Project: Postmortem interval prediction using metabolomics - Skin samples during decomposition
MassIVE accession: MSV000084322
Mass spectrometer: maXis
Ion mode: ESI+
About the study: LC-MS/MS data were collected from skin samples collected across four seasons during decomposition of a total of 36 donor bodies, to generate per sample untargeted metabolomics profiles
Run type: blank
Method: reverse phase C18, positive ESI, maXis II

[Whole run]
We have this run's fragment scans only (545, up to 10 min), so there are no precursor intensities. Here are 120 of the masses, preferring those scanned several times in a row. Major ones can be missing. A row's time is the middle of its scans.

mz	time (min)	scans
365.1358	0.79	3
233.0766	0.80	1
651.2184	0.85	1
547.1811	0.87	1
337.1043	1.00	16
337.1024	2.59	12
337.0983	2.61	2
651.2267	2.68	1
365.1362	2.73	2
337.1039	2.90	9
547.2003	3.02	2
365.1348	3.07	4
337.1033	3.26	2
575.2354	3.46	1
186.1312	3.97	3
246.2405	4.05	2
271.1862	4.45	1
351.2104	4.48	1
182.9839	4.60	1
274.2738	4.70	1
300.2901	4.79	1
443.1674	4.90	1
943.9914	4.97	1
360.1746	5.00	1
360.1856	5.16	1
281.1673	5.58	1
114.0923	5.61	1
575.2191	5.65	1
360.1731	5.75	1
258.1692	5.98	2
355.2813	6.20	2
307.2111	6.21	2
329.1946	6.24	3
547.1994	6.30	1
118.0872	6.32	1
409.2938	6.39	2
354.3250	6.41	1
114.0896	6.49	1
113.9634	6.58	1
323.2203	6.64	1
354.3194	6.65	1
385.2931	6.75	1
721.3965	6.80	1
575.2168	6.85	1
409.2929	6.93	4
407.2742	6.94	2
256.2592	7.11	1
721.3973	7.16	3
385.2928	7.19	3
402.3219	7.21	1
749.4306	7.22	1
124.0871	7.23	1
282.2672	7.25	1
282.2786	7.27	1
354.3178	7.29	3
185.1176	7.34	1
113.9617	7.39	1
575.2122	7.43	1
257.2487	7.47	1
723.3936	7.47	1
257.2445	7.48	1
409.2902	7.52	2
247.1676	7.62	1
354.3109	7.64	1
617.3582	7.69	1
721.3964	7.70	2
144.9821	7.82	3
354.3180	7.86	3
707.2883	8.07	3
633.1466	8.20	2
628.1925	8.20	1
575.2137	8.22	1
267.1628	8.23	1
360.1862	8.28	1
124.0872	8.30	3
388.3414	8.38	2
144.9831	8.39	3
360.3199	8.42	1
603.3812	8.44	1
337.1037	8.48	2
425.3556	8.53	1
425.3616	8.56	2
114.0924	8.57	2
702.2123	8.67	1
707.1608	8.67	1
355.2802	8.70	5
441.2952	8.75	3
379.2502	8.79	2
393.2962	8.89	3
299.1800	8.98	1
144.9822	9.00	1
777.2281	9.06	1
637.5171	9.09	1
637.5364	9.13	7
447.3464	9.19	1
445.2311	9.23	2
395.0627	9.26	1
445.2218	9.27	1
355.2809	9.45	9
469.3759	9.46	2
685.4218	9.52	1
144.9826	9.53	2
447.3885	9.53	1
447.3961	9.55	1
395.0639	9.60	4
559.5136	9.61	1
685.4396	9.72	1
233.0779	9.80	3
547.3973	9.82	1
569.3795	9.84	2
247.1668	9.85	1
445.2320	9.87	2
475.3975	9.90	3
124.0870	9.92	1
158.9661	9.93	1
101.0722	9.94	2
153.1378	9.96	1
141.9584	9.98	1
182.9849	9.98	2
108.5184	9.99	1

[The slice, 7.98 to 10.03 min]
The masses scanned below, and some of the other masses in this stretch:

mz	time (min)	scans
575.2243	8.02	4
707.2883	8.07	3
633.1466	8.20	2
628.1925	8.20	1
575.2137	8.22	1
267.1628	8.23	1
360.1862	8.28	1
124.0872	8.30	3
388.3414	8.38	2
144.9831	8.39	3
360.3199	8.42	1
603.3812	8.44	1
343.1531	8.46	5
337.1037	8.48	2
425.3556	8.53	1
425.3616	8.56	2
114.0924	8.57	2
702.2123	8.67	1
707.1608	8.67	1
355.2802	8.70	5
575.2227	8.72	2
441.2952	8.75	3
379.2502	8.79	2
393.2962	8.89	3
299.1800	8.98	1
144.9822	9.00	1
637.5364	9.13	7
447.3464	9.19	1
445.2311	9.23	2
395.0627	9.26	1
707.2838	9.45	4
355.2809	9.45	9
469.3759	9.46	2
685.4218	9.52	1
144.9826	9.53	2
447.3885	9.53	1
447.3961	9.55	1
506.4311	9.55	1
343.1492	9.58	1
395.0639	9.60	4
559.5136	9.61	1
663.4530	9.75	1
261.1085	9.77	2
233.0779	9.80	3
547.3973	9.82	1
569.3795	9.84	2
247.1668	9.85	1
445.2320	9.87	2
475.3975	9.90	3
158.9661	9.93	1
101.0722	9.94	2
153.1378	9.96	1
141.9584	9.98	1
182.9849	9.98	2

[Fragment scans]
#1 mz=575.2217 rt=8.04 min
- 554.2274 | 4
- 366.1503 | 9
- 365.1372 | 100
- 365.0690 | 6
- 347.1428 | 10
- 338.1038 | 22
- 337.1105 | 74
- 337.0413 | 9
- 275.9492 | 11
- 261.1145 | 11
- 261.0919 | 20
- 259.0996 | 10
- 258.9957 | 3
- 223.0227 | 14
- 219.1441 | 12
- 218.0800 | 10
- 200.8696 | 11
C31H36NaO9+; most likely C31H36O9 as [M+Na]+. No structure assigned. This scan alone may not settle the call.
Fragment ions:
  261.1145 C15H17O4+
  337.1105 C20H17O5+
  365.0690 C20H13O7+

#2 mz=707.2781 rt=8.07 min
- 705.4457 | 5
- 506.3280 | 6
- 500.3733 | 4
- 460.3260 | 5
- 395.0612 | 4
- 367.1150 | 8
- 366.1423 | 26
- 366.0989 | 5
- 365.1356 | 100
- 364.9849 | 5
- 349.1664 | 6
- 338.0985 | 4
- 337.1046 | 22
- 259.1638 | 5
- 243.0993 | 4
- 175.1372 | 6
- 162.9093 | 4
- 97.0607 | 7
Best ion formula, uncertain: C40H44NaO10+. This ion alone may not settle the call.
Fragment ions:
  97.0607 C4H10NaO+
  349.1664 C19H25O6+

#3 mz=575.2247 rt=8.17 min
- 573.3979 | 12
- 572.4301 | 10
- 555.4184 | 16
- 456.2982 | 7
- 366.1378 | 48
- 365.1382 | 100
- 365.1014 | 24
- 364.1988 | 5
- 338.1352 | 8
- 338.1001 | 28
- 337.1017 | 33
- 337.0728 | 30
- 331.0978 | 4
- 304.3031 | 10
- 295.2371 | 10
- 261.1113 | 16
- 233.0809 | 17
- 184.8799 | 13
C31H36NaO9+; most likely C31H36O9 as [M+Na]+. No structure assigned. This scan alone may not settle the call.
Fragment ions:
  337.0728 C19H13O6+
  337.1017 C18H18NaO5+

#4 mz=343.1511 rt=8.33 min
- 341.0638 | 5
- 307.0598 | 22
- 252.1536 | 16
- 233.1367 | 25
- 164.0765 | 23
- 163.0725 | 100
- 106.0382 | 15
Ion formula C20H23O5+; adduct and structure open. This scan alone may not settle the call. Some main peaks are unassigned, so the spectrum may be mixed.

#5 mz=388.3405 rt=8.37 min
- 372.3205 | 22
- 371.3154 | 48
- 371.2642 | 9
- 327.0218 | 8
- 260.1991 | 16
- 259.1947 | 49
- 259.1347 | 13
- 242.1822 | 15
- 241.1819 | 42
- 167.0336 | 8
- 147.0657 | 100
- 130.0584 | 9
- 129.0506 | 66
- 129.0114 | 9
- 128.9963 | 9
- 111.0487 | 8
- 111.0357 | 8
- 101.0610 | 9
Best ion formula, uncertain: C22H46NO4+. This ion alone may not settle the call.

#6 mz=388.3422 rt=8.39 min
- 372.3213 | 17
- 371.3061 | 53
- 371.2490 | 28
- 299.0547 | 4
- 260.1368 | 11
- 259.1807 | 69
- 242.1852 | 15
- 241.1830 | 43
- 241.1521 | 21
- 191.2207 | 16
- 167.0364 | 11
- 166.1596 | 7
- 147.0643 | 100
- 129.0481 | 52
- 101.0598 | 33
Best ion formula, uncertain: C22H46NO4+. This ion alone may not settle the call.

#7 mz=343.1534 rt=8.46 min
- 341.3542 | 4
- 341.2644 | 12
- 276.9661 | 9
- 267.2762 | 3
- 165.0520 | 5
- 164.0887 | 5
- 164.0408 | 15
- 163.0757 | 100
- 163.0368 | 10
Best ion formula, uncertain: C20H23O5+.
Fragment ions:
  163.0757 C10H11O2+
Chance of each structure for C20H22O5 [M+H]+:
  Di(propylene glycol) dibenzoate, CC(COCC(C)OC(=O)c1ccccc1)OC(=O)c1ccccc1, p=0.44
  something else, p=0.56

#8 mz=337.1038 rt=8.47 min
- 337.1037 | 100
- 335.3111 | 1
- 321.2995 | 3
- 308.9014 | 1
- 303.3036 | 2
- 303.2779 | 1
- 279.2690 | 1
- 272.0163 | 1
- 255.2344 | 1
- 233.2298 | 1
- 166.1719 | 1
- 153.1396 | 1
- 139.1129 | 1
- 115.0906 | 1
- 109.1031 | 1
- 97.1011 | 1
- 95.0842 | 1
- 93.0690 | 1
Ion formula C18H18NaO5+; adduct and structure open. This ion alone may not settle the call.

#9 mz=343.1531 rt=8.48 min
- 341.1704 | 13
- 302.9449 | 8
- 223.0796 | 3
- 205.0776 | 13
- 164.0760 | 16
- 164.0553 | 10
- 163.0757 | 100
Tentatively Di(propylene glycol) dibenzoate, CC(COCC(C)OC(=O)c1ccccc1)OC(=O)c1ccccc1 (C20H22O5, [M+H]+).
Fragment ions:
  163.0757 C10H11O2+
Chance of each structure for C20H22O5 [M+H]+:
  Di(propylene glycol) dibenzoate, CC(COCC(C)OC(=O)c1ccccc1)OC(=O)c1ccccc1, p=0.65
  3-(3-benzoyloxypropoxy)propyl benzoate, O=C(OCCCOCCCOC(=O)c1ccccc1)c1ccccc1, p=0.06
  something else, p=0.29

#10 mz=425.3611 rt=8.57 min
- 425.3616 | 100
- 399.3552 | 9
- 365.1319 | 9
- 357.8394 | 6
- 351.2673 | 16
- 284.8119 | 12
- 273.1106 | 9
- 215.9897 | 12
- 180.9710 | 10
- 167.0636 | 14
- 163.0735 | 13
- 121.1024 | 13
Best ion formula, uncertain: C26H49O4+. This scan alone may not settle the call.

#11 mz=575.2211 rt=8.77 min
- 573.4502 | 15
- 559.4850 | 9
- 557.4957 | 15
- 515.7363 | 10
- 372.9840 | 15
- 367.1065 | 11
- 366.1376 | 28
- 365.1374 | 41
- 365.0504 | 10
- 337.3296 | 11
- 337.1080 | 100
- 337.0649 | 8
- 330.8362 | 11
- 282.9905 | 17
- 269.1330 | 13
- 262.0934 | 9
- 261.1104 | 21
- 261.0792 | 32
C31H36NaO9+; most likely C31H36O9 as [M+Na]+. No structure assigned. This scan alone may not settle the call.
Fragment ions:
  337.0649 C17H14NaO6+
  367.1065 C17H19O9+

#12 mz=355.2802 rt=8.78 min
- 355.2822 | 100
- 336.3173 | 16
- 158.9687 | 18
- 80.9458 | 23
Best ion formula, uncertain: C21H39O4+. This scan alone may not settle the call.

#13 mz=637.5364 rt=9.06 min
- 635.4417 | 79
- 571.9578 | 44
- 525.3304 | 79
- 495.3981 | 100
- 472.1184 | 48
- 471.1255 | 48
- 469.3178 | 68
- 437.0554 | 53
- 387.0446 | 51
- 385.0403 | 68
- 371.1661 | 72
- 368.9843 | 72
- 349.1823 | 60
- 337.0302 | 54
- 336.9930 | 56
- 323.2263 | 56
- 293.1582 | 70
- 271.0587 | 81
Best ion formula, uncertain: C34H73N2O8+. This ion alone may not settle the call.

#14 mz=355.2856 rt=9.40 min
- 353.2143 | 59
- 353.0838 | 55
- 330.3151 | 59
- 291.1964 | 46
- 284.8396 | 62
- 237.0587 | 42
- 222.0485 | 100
Best ion formula, uncertain: C21H39O4+. This scan alone may not settle the call.

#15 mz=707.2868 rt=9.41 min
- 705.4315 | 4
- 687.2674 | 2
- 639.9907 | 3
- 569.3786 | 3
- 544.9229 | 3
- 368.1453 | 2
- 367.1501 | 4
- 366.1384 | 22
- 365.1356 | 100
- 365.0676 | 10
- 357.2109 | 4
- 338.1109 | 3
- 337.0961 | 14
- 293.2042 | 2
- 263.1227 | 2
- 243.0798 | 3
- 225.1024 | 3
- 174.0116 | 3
Unassigned.

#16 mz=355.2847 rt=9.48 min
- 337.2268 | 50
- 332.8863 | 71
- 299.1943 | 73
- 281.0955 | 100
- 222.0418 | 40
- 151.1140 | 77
Best ion formula, uncertain: C21H39O4+. This scan alone may not settle the call.

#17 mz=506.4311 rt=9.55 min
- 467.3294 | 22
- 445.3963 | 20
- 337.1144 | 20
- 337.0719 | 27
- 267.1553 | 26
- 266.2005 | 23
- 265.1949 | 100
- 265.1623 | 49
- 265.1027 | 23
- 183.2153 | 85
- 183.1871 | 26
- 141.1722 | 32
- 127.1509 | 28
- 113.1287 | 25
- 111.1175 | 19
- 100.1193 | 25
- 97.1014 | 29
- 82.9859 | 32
Fragments with one fitting formula: 111.1175 C8H15+, 97.1014 C7H13+.

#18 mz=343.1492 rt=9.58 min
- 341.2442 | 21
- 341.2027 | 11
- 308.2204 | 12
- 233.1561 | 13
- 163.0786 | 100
Ion formula C20H23O5+; adduct and structure open. This scan alone may not settle the call. Some main peaks are unassigned, so the spectrum may be mixed.

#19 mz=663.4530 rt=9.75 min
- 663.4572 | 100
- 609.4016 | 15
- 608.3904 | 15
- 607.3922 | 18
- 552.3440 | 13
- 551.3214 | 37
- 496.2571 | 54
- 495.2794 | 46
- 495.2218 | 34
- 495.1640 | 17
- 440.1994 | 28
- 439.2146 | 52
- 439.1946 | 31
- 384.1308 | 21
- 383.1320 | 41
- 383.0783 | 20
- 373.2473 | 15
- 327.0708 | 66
Best ion formula, uncertain: C42H64O4P+. This scan alone may not settle the call. Some main peaks are unassigned, so the spectrum may be mixed.

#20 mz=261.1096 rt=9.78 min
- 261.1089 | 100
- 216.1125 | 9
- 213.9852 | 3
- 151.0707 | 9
Ion formula C13H18NaO4+; adduct and structure open. This ion alone may not settle the call.

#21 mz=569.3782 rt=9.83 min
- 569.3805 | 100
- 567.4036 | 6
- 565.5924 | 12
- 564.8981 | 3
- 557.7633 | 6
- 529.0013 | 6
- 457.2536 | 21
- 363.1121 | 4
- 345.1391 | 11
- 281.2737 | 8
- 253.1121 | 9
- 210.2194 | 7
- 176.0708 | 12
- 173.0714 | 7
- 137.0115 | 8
Best ion formula, uncertain: C33H54NaO6+. This ion alone may not settle the call.

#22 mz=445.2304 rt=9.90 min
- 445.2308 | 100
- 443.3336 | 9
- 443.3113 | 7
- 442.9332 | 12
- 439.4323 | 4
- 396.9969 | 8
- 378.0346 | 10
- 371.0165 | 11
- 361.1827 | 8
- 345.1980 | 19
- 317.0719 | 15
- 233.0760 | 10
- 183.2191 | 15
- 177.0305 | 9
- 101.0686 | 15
Best ion formula, uncertain: C20H39NaO7P+. This scan alone may not settle the call.

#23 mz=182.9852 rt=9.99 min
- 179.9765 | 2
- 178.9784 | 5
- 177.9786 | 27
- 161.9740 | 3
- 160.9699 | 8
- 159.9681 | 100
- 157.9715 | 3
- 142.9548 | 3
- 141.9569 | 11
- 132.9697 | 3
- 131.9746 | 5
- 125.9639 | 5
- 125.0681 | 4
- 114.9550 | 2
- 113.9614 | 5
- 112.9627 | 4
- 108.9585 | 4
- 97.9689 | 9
Reads as inorganic or metal-containing ion.

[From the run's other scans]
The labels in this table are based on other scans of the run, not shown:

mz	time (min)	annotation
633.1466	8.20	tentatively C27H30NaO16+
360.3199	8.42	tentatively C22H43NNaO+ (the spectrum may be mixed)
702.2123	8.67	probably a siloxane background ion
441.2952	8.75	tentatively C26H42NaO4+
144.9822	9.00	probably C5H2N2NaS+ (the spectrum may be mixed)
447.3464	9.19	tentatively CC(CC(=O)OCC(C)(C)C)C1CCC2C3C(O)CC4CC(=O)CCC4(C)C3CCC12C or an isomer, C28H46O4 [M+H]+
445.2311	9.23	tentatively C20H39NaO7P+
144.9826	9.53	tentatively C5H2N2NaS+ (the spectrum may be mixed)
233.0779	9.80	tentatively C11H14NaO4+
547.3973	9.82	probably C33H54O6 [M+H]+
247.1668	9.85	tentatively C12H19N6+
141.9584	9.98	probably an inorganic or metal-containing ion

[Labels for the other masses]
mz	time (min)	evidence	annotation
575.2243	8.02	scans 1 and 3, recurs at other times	probably C31H36O9 [M+Na]+ (perhaps background, or a peak's tail)
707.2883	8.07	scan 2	tentatively C40H44NaO10+
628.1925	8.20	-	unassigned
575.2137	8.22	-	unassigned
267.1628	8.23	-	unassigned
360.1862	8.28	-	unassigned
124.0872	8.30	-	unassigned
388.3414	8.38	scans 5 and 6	tentatively C22H46NO4+
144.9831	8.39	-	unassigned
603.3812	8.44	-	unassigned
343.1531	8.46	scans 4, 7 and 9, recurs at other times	tentatively Di(propylene glycol) dibenzoate, C20H22O5 [M+H]+, usually a lab contaminant (perhaps background, or a peak's tail)
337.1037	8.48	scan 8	probably C18H18NaO5+
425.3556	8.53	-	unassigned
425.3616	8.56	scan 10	tentatively C26H49O4+
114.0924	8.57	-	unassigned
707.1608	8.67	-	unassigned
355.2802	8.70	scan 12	tentatively C21H39O4+
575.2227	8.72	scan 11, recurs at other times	probably C31H36O9 [M+Na]+ (perhaps background, or a peak's tail)
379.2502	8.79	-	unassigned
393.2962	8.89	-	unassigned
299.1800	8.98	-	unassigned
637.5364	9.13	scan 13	tentatively C34H73N2O8+
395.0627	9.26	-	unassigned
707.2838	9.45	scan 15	unassigned
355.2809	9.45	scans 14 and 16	tentatively C21H39O4+
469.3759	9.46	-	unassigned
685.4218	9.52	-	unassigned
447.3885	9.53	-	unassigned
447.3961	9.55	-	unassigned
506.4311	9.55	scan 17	unassigned
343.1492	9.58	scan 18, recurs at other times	probably C20H23O5+ (the spectrum may be mixed) (perhaps background, or a peak's tail)
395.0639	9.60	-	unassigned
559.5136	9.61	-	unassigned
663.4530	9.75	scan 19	tentatively C42H64O4P+ (the spectrum may be mixed)
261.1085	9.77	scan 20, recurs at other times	probably C13H18NaO4+ (perhaps background, or a peak's tail)
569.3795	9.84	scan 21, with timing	probably [M+Na]+ of the molecule that gives 547.3973 (C33H54O6)
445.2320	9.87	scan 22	tentatively C20H39NaO7P+
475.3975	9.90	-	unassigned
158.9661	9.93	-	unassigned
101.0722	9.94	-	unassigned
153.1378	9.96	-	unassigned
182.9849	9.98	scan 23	probably an inorganic or metal-containing ion

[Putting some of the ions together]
- At 9.82 min, 2 masses probably come from one molecule, C33H54O6: 547.3973 [M+H]+ and 569.3795 [M+Na]+.